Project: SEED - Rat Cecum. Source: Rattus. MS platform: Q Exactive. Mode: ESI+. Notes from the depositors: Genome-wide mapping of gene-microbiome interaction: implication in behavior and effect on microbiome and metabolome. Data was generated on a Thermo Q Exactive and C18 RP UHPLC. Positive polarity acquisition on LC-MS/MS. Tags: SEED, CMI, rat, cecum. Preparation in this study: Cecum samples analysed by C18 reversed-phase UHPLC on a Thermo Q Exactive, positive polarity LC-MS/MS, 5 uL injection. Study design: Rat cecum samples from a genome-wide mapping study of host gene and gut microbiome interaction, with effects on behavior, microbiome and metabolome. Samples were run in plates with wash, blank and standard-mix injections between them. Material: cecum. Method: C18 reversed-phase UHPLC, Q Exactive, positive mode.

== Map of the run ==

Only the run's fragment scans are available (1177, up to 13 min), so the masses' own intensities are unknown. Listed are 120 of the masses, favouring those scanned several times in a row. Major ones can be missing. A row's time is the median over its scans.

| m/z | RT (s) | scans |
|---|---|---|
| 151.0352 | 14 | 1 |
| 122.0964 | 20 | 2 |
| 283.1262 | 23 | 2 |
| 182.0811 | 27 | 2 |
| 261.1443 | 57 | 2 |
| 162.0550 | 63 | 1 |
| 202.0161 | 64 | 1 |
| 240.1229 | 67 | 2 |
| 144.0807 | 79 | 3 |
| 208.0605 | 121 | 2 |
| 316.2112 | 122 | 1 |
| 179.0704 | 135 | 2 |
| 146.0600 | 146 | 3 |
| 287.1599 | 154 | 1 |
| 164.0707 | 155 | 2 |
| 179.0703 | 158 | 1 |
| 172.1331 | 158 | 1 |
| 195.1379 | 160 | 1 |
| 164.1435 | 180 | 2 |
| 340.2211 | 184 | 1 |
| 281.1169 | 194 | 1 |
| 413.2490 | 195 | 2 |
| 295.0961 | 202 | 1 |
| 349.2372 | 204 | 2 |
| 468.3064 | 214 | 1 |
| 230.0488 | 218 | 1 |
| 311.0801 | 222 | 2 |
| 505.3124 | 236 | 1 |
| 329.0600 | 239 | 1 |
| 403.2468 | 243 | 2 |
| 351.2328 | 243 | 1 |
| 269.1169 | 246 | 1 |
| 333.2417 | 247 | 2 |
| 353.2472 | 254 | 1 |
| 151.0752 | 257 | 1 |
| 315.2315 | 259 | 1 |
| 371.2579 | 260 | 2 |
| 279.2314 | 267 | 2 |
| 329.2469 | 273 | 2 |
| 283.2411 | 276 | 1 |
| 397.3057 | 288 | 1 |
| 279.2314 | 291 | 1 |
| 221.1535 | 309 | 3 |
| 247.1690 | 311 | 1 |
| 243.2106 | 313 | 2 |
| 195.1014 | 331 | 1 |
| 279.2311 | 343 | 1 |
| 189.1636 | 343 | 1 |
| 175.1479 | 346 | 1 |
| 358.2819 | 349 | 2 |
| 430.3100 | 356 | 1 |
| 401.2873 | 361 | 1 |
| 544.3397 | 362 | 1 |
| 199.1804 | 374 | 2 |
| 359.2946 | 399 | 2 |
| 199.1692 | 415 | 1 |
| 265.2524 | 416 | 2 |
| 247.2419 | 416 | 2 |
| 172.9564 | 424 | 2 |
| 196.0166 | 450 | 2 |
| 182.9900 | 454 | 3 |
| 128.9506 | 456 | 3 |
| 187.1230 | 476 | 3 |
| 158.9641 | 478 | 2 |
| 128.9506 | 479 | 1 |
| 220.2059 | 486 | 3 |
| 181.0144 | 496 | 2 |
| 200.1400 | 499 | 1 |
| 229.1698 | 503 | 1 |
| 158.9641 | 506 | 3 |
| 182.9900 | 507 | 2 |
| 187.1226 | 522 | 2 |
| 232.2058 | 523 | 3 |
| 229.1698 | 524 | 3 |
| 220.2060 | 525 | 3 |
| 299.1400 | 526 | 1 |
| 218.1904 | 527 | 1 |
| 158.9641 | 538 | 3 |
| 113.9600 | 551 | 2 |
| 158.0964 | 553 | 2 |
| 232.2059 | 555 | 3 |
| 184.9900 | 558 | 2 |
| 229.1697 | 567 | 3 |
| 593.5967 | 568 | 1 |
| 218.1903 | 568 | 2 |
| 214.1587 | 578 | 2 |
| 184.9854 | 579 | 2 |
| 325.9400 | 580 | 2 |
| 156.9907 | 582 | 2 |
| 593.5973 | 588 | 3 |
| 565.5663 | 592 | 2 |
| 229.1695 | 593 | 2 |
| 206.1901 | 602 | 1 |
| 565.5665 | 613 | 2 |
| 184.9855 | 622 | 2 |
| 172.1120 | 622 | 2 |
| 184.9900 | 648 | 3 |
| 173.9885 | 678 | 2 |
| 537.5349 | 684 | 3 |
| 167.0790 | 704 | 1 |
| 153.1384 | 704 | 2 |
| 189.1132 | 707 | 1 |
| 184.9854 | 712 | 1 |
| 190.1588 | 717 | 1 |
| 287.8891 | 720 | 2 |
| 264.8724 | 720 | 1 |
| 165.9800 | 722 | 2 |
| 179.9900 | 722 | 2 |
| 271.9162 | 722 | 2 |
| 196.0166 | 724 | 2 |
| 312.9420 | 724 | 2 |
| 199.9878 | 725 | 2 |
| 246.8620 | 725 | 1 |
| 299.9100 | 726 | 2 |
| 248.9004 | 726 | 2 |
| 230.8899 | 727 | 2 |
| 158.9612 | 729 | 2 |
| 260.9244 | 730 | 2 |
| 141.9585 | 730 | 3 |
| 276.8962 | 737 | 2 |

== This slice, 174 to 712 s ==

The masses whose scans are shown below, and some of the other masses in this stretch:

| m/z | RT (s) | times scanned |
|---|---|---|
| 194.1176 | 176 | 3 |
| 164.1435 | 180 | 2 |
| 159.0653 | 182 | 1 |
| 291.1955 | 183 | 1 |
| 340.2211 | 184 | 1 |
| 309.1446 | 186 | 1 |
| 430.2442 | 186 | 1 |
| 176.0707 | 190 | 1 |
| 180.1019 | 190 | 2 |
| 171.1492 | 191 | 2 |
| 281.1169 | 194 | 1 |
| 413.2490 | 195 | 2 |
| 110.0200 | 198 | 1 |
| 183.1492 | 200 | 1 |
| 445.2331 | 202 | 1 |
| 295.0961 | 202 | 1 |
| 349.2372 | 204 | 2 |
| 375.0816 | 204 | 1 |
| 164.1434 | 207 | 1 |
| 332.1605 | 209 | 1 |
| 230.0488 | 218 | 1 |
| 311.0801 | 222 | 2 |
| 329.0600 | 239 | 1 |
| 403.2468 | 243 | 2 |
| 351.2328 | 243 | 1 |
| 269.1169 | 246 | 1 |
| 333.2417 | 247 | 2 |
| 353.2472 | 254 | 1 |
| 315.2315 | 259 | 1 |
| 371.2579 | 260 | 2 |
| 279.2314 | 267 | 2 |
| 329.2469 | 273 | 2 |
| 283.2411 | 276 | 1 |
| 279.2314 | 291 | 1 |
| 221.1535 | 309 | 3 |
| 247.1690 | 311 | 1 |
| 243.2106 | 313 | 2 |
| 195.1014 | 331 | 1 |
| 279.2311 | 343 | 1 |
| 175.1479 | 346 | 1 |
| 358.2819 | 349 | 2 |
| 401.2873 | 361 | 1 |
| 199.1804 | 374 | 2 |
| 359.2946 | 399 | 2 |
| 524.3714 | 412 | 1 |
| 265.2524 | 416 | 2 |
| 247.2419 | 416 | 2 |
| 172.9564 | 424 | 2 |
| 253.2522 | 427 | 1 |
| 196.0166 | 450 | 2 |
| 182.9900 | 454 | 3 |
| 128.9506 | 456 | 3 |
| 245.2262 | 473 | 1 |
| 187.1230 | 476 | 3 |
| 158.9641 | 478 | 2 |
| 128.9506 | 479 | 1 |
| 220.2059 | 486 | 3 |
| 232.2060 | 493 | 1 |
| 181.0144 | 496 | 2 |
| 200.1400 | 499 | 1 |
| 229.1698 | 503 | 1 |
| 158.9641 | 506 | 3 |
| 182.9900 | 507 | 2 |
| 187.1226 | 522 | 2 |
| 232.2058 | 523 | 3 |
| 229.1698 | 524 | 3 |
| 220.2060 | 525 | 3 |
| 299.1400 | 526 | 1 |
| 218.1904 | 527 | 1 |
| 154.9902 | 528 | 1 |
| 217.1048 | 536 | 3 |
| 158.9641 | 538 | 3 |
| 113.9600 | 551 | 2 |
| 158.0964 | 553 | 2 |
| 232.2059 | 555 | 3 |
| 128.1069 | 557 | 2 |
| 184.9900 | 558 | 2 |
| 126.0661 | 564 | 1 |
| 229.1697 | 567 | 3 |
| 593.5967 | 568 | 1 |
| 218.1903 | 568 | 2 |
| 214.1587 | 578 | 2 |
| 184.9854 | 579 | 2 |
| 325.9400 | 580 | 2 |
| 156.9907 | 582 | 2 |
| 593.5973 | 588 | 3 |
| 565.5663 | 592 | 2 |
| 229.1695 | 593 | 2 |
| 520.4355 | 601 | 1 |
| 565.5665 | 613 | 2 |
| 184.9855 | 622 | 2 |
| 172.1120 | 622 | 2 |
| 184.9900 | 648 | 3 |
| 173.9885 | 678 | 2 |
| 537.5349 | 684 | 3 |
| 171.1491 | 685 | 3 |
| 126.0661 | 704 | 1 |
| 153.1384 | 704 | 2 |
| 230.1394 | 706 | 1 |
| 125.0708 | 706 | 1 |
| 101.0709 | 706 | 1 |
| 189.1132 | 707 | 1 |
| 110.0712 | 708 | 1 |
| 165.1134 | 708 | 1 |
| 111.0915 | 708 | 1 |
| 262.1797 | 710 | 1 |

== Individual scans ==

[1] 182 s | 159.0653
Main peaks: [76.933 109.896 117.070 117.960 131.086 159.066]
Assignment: Best ion formula, uncertain: C7H11O4+. A better scan would help confirm this.

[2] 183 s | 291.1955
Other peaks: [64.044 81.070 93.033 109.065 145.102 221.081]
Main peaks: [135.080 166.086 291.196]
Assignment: Best ion formula, uncertain: C18H27O3+. Some main peaks are unassigned, so the spectrum may be mixed.

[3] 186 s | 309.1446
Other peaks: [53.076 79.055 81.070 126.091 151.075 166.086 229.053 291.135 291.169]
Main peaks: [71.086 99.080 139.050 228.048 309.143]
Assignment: C15H21N2O5+; most likely C15H20N2O5 as [M+H]+. No structure assigned. A better scan would help confirm this. (p = 0.89).
Peak formulas, by exact mass: m/z 71.086 C5H11+; m/z 79.055 C6H7+; m/z 81.070 C6H9+; m/z 99.080 C6H11O+; m/z 126.091 C7H12NO+; m/z 139.050 C6H7N2O2+; m/z 151.075 C9H11O2+; m/z 166.086 C9H12NO2+; m/z 309.143 C15H21N2O5+ (precursor)

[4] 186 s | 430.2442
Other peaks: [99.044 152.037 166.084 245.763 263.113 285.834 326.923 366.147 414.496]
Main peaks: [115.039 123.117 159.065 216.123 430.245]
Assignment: Likely COC(=O)CCC(=O)OCCN1C(C)(C)CC(OC(=O)CCC(=O)OC)CC1(C)C (C21H35NO8, [M+H]+). (p = 0.74).
Possible structures for C21H35NO8 [M+H]+ (probability): COC(=O)CCC(=O)OCCN1C(C)(C)CC(OC(=O)CCC(=O)OC)CC1(C)C: 0.74; none of these: 0.26
Peak formulas, by exact mass: m/z 99.044 C5H7O2+; m/z 115.039 C5H7O3+; m/z 123.117 C9H15+; m/z 159.065 C7H11O4+; m/z 216.123 C10H18NO4+; m/z 263.113 C11H19O7+; m/z 430.245 C21H36NO8+ (precursor)

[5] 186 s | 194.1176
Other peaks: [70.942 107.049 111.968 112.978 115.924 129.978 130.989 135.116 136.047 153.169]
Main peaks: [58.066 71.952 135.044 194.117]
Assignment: C11H16NO2+; most likely C11H16NO2 as [M]+. No structure assigned. (p = 0.81).
Possible structures for C11H16NO2 [M]+ (probability): (4-carboxyphenyl)methyl-trimethylazanium, C[N+](C)(C)Cc1ccc(C(=O)O)cc1: 0.48; (3-carboxyphenyl)methyl-trimethylazanium, C[N+](C)(C)Cc1cccc(C(=O)O)c1: 0.03; none of these: 0.49
Peak formulas, by exact mass: m/z 58.066 C3H8N+; m/z 135.044 C8H7O2+ (loss of C3H9N); m/z 194.117 C11H16NO2+ (precursor)

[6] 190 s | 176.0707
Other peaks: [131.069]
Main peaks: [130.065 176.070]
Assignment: Likely Indole-3-acetic acid, O=C(O)Cc1c[nH]c2ccccc12 (C10H9NO2, [M+H]+). (p = 0.76). Class: Indoles and derivatives.
Possible structures for C10H9NO2 [M+H]+ (probability): Indole-3-acetic acid, O=C(O)Cc1c[nH]c2ccccc12: 0.76; none of these: 0.24
Peak formulas, by exact mass: m/z 130.065 C9H8N+ indolylmethyl (quinolinium); m/z 176.070 C10H10NO2+ (precursor)

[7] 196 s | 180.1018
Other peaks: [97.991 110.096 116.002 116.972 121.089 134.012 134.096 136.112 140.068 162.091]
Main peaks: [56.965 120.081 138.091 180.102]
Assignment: The ion is C10H14NO2+. (p = 0.99).
Peak formulas, by exact mass: m/z 110.096 C7H12N+ (loss of C3H2O2); m/z 120.081 C8H10N+ (loss of C2H4O2); m/z 121.089 C8H11N+•; m/z 134.096 C9H12N+ (loss of CH2O2); m/z 136.112 C9H14N+ (loss of CO2); m/z 138.091 C8H12NO+ (loss of C2H2O); m/z 162.091 C10H12NO+ (loss of H2O); m/z 180.102 C10H14NO2+ (precursor)

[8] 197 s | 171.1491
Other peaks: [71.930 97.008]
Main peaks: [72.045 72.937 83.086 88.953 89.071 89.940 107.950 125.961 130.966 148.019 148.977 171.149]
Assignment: Best ion formula, uncertain: C9H19N2O+. Some main peaks are unassigned, so the spectrum may be mixed.

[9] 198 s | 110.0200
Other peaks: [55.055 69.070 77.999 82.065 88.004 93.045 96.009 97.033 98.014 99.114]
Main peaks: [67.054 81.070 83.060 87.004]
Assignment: Reads as inorganic or metal-containing ion. A better scan would help confirm this. (p = 0.90)

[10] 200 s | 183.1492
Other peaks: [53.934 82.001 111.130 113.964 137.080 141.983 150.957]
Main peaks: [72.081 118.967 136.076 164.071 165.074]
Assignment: The ion is C10H19N2O+. Some main peaks are unassigned, so the spectrum may be mixed.

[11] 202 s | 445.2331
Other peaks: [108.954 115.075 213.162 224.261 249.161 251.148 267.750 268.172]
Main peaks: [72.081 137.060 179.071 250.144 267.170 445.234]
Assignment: Tentatively JBIR-94, COc1cc(CCC(=O)NCCCCNC(=O)CCc2ccc(O)c(OC)c2)ccc1O (C24H32N2O6, [M+H]+). (p = 0.70). Class: Phenols.
Possible structures for C24H32N2O6 [M+H]+ (probability): JBIR-94, COc1cc(CCC(=O)NCCCCNC(=O)CCc2ccc(O)c(OC)c2)ccc1O: 0.70; none of these: 0.30
Peak formulas, by exact mass: m/z 72.081 C4H10N+; m/z 137.060 C8H9O2+; m/z 179.071 C10H11O3+; m/z 250.144 C14H20NO3+; m/z 267.170 C14H23N2O3+; m/z 445.234 C24H33N2O6+ (precursor)

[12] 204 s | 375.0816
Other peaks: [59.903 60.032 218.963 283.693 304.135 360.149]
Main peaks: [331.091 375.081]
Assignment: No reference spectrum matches. Formula candidates: C17H15N2O8+, score 0.18. Precursor loses CO2 to 331.091.

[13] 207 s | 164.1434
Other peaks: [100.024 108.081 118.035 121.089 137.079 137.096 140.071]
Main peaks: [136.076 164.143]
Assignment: The ion is C11H18N+.

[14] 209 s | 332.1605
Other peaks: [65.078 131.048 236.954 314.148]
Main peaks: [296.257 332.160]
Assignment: Best ion formula, uncertain: C17H22N3O4+. A better scan would help confirm this.

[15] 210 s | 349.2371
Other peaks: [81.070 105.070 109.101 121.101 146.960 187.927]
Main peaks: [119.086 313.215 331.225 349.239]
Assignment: C21H33O4+; most likely C21H32O4 as [M+H]+. No structure assigned. (p = 0.70).
Possible structures for C21H32O4 [M+H]+ (probability): CC(=O)C1(O)CCC2C3CCC4CC(O)CCC4(C)C3C(=O)CC21C: 0.41; Alfadolone, CC12CC(=O)C3C(CCC4CC(O)CCC43C)C1CCC2C(=O)CO: 0.29; CC(=O)C1=CCC2C3CCC4C(O)C(O)C(O)CC4(C)C3CCC12C: 0.05; none of these: 0.25
Peak formulas, by exact mass: m/z 81.070 C6H9+; m/z 105.070 C8H9+; m/z 109.101 C8H13+; m/z 119.086 C9H11+; m/z 121.101 C9H13+; m/z 313.215 C21H29O2+ (loss of 2 H2O); m/z 349.239 C21H33O4+ (precursor)

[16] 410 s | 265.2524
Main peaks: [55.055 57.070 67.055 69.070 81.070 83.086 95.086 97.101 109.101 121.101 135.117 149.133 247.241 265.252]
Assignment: C18H34O2, seen as [M+H-H2O]+: FA 18:1. Belongs to fatty acid.
Peak formulas, by exact mass: m/z 55.055 C4H7+; m/z 57.070 C4H9+; m/z 67.055 C5H7+; m/z 69.070 C5H9+; m/z 81.070 C6H9+; m/z 83.086 C6H11+; m/z 95.086 C7H11+; m/z 97.101 C7H13+; m/z 109.101 C8H13+; m/z 121.101 C9H13+; m/z 135.117 C10H15+; m/z 149.133 C11H17+; m/z 247.241 C18H31+ (loss of H2O); m/z 265.252 C18H33O+ (precursor)

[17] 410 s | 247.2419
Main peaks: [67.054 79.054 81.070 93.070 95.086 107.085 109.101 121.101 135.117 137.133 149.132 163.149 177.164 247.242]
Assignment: Elutes with scan 16, and together they fit one molecule, C18H34O2, as [M+H-H2O]+ there and [M+H-2H2O]+ here. That would make the ion C18H31+.
Peak formulas, by exact mass: m/z 67.054 C5H7+; m/z 79.054 C6H7+; m/z 81.070 C6H9+; m/z 93.070 C7H9+; m/z 95.086 C7H11+; m/z 107.085 C8H11+; m/z 109.101 C8H13+; m/z 121.101 C9H13+; m/z 135.117 C10H15+; m/z 137.133 C10H17+; m/z 149.132 C11H17+ (loss of C7H14); m/z 163.149 C12H19+ (loss of C6H12); m/z 177.164 C13H21+ (loss of C5H10); m/z 247.242 C18H31+ (precursor)

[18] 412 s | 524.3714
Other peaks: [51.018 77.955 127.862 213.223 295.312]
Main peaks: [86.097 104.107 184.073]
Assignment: Level 3: LPC 18:0 | C26H54NO7P | [M+H]+.
Peak formulas, by exact mass: m/z 86.097 C5H12N+; m/z 104.107 C5H14NO+; m/z 184.073 C5H15NO4P+

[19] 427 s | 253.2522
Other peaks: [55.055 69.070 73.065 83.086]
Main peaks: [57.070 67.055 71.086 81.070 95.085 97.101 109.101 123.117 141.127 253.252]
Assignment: The ion is C17H33O+. (p = 1.00). Class: Fatty Acyls.
Peak formulas, by exact mass: m/z 55.055 C4H7+; m/z 57.070 C4H9+; m/z 67.055 C5H7+; m/z 69.070 C5H9+; m/z 71.086 C5H11+; m/z 73.065 C4H9O+; m/z 81.070 C6H9+; m/z 83.086 C6H11+; m/z 95.085 C7H11+; m/z 97.101 C7H13+; m/z 109.101 C8H13+; m/z 123.117 C9H15+; m/z 141.127 C9H17O+; m/z 253.252 C17H33O+ (precursor)

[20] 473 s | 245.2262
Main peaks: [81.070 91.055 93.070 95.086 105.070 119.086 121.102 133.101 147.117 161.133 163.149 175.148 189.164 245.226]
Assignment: The ion is C18H29+. (p = 1.00).
Peak formulas, by exact mass: m/z 81.070 C6H9+; m/z 91.055 C7H7+; m/z 93.070 C7H9+; m/z 95.086 C7H11+; m/z 105.070 C8H9+; m/z 119.086 C9H11+; m/z 121.102 C9H13+; m/z 133.101 C10H13+; m/z 147.117 C11H15+ (loss of C7H14); m/z 161.133 C12H17+ (loss of C6H12); m/z 163.149 C12H19+ (loss of C6H10); m/z 175.148 C13H19+ (loss of C5H10); m/z 189.164 C14H21+ (loss of C4H8); m/z 245.226 C18H29+ (precursor)

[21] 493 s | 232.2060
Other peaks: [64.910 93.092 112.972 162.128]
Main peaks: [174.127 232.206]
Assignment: The ion is C16H26N+. (p = 0.98).
Peak formulas, by exact mass: m/z 162.128 C11H16N+ (loss of C5H10); m/z 174.127 C12H16N+ (loss of C4H10); m/z 232.206 C16H26N+ (precursor)

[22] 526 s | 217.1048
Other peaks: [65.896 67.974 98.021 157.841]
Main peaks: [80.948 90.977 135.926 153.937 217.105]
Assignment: Reads as inorganic or metal-containing ion. (p = 0.80)

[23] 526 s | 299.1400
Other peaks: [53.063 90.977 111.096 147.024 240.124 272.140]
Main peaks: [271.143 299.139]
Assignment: C17H19N2O3+; most likely C17H18N2O3 as [M+H]+. No structure assigned. A better scan would help confirm this. (p = 0.74).
Possible structures for C17H18N2O3 [M+H]+ (probability): methyl 1-(8-formylquinolin-5-yl)piperidine-2-carboxylate, COC(=O)C1CCCCN1c1ccc(C=O)c2ncccc12: 0.08; CN(C)c1ccc2c(c1)CCC(=O)C1=C2NC(C(=O)O)C=C1: 0.04; COC(=O)C1CC2C(=O)N3Cc4ccccc4C=C3C1N2C: 0.03; none of these: 0.85
Peak formulas, by exact mass: m/z 240.124 C15H16N2O+•; m/z 271.143 C16H19N2O2+ (loss of CO); m/z 299.139 C17H19N2O3+ (precursor)

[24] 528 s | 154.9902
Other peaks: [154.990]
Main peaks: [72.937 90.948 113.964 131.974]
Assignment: Reads as inorganic or metal-containing ion. (p = 0.80)

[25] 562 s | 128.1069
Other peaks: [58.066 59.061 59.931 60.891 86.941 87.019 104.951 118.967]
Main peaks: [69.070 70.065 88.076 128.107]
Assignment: The ion is C7H14NO+. (p = 0.99).
Possible structures for C7H13NO [M+H]+ (probability): 1-acetylpiperidine, CC(=O)N1CCCCC1: 0.13; none of these: 0.87
Peak formulas, by exact mass: m/z 58.066 C3H8N+ (loss of C4H6O); m/z 69.070 C5H9+ (loss of C2H5NO); m/z 70.065 C4H8N+ (loss of C3H6O); m/z 88.076 C4H10NO+ (loss of C3H4); m/z 128.107 C7H14NO+ (precursor)

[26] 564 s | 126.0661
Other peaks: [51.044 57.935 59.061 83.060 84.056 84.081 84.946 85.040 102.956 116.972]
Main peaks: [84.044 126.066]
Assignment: C5H8N3O+; most likely C5H7N3O as [M+H]+. No structure assigned. (p = 0.99).
Possible structures for C5H7N3O [M+H]+ (probability): 2-amino-4-hydroxy-6-methylpyrimidine, Cc1cc(O)nc(N)n1: 0.48; none of these: 0.52
Peak formulas, by exact mass: m/z 59.061 C2H7N2+ (loss of C3HNO); m/z 83.060 C4H7N2+ (loss of HNCO); m/z 84.044 C4H6NO+ (loss of CH2N2); m/z 84.056 C3H6N3+ (loss of C2H2O); m/z 85.040 C3H5N2O+ (loss of C2H3N); m/z 126.066 C5H8N3O+ (precursor)

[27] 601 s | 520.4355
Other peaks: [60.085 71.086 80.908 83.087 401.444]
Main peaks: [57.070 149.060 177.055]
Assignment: C32H58NO4+; most likely C32H54O4 as [M+NH4]+. No structure assigned. (p = 0.98).
Peak formulas, by exact mass: m/z 57.070 C4H9+; m/z 71.086 C5H11+; m/z 149.060 C9H9O2+; m/z 177.055 C10H9O3+

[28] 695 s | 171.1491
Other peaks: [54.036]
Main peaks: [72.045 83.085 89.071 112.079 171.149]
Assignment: C9H19N2O+; most likely C9H18N2O as [M+H]+. No structure assigned. (p = 0.93).
Possible structures for C9H18N2O [M+H]+ (probability): 3-Cyclohexyl-1,1-dimethylurea, CN(C)C(=O)NC1CCCCC1: 0.35; none of these: 0.65
Peak formulas, by exact mass: m/z 72.045 C3H6NO+ (loss of C6H13N); m/z 83.085 C6H11+ (loss of C3H8N2O); m/z 89.071 C3H9N2O+ (loss of C6H10); m/z 171.149 C9H19N2O+ (precursor)

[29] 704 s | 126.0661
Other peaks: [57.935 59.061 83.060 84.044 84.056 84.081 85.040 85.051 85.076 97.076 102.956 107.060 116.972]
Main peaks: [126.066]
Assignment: The ion is C5H8N3O+. (p = 1.00).
Peak formulas, by exact mass: m/z 59.061 C2H7N2+ (loss of C3HNO); m/z 83.060 C4H7N2+ (loss of HNCO); m/z 84.044 C4H6NO+ (loss of CH2N2); m/z 84.056 C3H6N3+ (loss of C2H2O); m/z 85.040 C3H5N2O+ (loss of C2H3N); m/z 126.066 C5H8N3O+ (precursor)

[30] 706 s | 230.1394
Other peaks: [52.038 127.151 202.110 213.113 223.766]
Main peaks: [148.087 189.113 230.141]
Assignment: The ion is C12H16N5+. (p = 1.00). Class: Diazines.
Peak formulas, by exact mass: m/z 148.087 C8H10N3+ (loss of C4H6N2); m/z 189.113 C10H13N4+ (loss of C2H3N); m/z 213.113 C12H13N4+ (loss of NH3); m/z 230.141 C12H16N5+ (precursor)

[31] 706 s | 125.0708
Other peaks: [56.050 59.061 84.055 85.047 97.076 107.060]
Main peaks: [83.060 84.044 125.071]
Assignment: The ion is C6H9N2O+. (p = 1.00). Class: Diazines.
Peak formulas, by exact mass: m/z 83.060 C4H7N2+ (loss of C2H2O); m/z 84.044 C4H6NO+ (loss of C2H3N); m/z 107.060 C6H7N2+ (loss of H2O); m/z 125.071 C6H9N2O+ (precursor)

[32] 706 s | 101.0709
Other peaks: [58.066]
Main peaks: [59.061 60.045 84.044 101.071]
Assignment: C4H9N2O+; most likely C4H8N2O as [M+H]+. No structure assigned. (p = 0.80). Class: Carboxylic acids and derivatives.
Possible structures for C4H8N2O [M+H]+ (probability): N-(1-aminoethylidene)acetamide, CC(=O)N=C(C)N: 0.20; N-(methyliminomethyl)acetamide, CN=CNC(C)=O: 0.05; none of these: 0.75
Peak formulas, by exact mass: m/z 59.061 C2H7N2+ (loss of C2H2O); m/z 60.045 C2H6NO+ (loss of C2H3N); m/z 84.044 C4H6NO+ (loss of NH3); m/z 101.071 C4H9N2O+ (precursor)

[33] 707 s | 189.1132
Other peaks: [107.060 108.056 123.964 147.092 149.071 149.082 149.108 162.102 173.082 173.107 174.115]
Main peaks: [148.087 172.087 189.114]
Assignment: The ion is C10H13N4+. Possibly formed in the source. (p = 1.00).
Peak formulas, by exact mass: m/z 107.060 C6H7N2+ (loss of C4H6N2); m/z 108.056 C5H6N3+ (loss of C5H7N); m/z 147.092 C9H11N2+ (loss of CH2N2); m/z 148.087 C8H10N3+ (loss of C2H3N); m/z 149.082 C7H9N4+ (loss of C3H4); m/z 149.108 C9H13N2+ (loss of CN2); m/z 162.102 C9H12N3+ (loss of HCN); m/z 172.087 C10H10N3+ (loss of NH3); m/z 173.082 C9H9N4+ (loss of CH4); m/z 189.114 C10H13N4+ (precursor)

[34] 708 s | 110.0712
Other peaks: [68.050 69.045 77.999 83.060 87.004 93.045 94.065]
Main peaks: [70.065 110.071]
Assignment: The ion is C5H8N3+. (p = 1.00).
Peak formulas, by exact mass: m/z 68.050 C4H6N+ (loss of CH2N2); m/z 69.045 C3H5N2+ (loss of C2H3N); m/z 70.065 C4H8N+ (loss of CN2); m/z 83.060 C4H7N2+ (loss of HCN); m/z 93.045 C5H5N2+ (loss of NH3); m/z 110.071 C5H8N3+ (precursor)

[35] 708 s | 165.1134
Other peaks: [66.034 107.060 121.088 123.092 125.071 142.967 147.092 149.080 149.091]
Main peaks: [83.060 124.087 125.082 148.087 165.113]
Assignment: The ion is C8H13N4+. (p = 1.00).
Peak formulas, by exact mass: m/z 66.034 C4H4N+ (loss of C4H9N3); m/z 83.060 C4H7N2+ (loss of C4H6N2); m/z 107.060 C6H7N2+ (loss of C2H6N2); m/z 123.092 C7H11N2+ (loss of CH2N2); m/z 124.087 C6H10N3+ (loss of C2H3N); m/z 125.082 C5H9N4+ (loss of C3H4); m/z 148.087 C8H10N3+ (loss of NH3); m/z 165.113 C8H13N4+ (precursor)

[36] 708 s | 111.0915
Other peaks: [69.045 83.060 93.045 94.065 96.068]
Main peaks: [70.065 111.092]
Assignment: The ion is C6H11N2+. (p = 1.00).
Peak formulas, by exact mass: m/z 69.045 C3H5N2+ (loss of C3H6); m/z 70.065 C4H8N+ (loss of C2H3N); m/z 83.060 C4H7N2+ (loss of C2H4); m/z 94.065 C6H8N+ (loss of NH3); m/z 111.092 C6H11N2+ (precursor)

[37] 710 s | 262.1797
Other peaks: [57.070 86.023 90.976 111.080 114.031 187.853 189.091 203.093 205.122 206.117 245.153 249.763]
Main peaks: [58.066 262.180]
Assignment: The ion is C16H24NO2+. (p = 1.00).
Peak formulas, by exact mass: m/z 57.070 C4H9+; m/z 58.066 C3H8N+; m/z 86.023 C3H4NO2+; m/z 111.080 C7H11O+; m/z 189.091 C12H13O2+ (loss of C4H11N); m/z 205.122 C13H17O2+ (loss of C3H7N); m/z 206.117 C12H16NO2+ (loss of C4H8); m/z 245.153 C16H21O2+ (loss of NH3); m/z 262.180 C16H24NO2+ (precursor)

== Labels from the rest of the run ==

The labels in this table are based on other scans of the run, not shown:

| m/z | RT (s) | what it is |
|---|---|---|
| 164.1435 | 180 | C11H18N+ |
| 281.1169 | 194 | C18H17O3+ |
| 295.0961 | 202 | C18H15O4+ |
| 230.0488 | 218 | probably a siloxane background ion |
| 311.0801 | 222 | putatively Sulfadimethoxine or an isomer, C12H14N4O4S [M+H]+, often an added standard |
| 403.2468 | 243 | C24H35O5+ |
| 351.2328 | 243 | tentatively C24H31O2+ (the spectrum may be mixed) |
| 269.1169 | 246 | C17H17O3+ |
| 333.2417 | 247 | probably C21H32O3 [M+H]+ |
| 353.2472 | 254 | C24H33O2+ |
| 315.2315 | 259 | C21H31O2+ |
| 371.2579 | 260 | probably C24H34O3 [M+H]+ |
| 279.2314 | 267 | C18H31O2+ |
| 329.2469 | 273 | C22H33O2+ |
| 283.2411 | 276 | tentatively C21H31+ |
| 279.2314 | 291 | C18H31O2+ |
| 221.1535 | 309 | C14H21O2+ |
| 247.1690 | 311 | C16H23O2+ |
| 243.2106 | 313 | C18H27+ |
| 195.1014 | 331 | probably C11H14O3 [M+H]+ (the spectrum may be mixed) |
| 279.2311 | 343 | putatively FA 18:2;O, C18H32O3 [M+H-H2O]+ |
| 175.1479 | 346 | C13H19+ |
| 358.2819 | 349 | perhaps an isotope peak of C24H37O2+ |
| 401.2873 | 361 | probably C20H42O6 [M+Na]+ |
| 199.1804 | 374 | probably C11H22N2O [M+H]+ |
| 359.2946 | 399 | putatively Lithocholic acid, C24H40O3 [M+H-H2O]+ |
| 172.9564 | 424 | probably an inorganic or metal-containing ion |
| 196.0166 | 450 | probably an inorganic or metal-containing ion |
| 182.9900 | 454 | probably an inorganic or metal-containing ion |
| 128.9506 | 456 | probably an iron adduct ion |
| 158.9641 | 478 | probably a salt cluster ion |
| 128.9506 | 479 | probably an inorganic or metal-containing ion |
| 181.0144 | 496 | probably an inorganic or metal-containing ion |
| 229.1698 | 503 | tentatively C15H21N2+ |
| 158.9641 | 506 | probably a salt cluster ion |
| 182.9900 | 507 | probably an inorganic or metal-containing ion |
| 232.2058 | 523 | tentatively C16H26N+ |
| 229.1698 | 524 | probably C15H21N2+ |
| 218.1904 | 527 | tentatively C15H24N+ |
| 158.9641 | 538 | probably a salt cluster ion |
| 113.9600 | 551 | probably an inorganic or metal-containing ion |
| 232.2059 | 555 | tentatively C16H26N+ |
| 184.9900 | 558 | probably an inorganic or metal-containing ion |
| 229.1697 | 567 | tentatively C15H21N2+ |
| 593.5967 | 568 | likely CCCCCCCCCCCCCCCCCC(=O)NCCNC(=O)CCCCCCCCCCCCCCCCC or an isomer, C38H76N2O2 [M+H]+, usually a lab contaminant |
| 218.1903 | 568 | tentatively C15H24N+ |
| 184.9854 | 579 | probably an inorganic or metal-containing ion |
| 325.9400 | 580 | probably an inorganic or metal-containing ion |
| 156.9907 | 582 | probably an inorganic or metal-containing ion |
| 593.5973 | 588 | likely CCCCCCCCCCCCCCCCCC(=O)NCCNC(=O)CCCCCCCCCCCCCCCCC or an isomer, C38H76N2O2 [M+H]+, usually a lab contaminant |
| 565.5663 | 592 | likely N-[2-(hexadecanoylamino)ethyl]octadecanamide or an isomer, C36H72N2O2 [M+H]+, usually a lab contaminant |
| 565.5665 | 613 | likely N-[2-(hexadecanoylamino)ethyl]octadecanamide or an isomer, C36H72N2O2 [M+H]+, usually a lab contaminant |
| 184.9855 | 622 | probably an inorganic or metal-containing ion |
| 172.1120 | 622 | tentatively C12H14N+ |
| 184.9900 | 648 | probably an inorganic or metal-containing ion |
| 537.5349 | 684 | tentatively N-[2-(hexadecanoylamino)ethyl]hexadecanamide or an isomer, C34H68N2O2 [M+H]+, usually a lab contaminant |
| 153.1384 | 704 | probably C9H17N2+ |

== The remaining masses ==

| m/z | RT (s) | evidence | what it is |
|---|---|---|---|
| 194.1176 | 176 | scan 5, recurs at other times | probably C11H16NO2 [M]+ (perhaps background, or a peak's tail) |
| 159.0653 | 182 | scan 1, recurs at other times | tentatively C7H11O4+ (perhaps background, or a peak's tail) |
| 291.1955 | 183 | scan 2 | tentatively C18H27O3+ (the spectrum may be mixed) |
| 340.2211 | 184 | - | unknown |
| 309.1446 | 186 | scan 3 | probably C15H20N2O5 [M+H]+ |
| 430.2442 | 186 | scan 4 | likely COC(=O)CCC(=O)OCCN1C(C)(C)CC(OC(=O)CCC(=O)OC)CC1(C)C, C21H35NO8 [M+H]+, usually a lab contaminant |
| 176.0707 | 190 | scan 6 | likely Indole-3-acetic acid, C10H9NO2 [M+H]+ |
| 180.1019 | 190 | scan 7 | C10H14NO2+ |
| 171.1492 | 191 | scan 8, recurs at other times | tentatively C9H19N2O+ (the spectrum may be mixed) (perhaps background, or a peak's tail) |
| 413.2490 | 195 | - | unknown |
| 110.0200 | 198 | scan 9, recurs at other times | probably an inorganic or metal-containing ion (perhaps background, or a peak's tail) |
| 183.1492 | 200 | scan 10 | probably C10H19N2O+ (the spectrum may be mixed) |
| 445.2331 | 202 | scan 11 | tentatively JBIR-94, C24H32N2O6 [M+H]+ |
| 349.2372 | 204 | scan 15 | probably C21H32O4 [M+H]+ |
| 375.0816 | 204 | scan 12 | unknown |
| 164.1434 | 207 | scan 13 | probably C11H18N+ |
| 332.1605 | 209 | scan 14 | tentatively C17H22N3O4+ |
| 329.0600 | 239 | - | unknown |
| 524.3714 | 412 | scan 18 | LPC 18:0, C26H54NO7P [M+H]+ |
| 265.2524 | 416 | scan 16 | putatively FA 18:1, C18H34O2 [M+H-H2O]+ |
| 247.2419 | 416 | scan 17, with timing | probably [M+H-2H2O]+ of the molecule that gives 265.2524 (putatively FA 18:1) |
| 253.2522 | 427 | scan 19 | C17H33O+ |
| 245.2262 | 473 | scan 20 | C18H29+ |
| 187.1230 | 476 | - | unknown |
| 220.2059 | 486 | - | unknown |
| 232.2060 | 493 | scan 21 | C16H26N+ |
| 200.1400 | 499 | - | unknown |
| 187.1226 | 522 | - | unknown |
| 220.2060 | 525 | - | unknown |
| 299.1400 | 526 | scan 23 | probably C17H18N2O3 [M+H]+ |
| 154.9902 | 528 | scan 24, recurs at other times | probably an inorganic or metal-containing ion (perhaps background, or a peak's tail) |
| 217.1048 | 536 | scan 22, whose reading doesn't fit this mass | unknown |
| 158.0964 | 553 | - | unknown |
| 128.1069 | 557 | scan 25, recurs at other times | C7H14NO+ (perhaps background, or a peak's tail) |
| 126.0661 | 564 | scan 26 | probably C5H7N3O [M+H]+ |
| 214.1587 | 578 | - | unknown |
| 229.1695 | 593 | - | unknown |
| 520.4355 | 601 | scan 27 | probably C32H54O4 [M+NH4]+ |
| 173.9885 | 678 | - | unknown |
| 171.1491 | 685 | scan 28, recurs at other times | probably C9H18N2O [M+H]+ (perhaps background, or a peak's tail) |
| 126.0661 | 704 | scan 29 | C5H8N3O+ |
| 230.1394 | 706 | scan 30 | C12H16N5+ |
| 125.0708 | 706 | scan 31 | C6H9N2O+ |
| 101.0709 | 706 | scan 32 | probably C4H8N2O [M+H]+ |
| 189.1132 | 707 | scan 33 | C10H13N4+ |
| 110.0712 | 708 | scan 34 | C5H8N3+ |
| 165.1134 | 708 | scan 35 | C8H13N4+ |
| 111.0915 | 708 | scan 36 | C6H11N2+ |
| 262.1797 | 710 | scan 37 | C16H24NO2+ |

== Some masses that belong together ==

- At 416 s, 2 masses probably come from one molecule, putatively FA 18:1 (C18H34O2): 265.2524 [M+H-H2O]+ and 247.2419 [M+H-2H2O]+.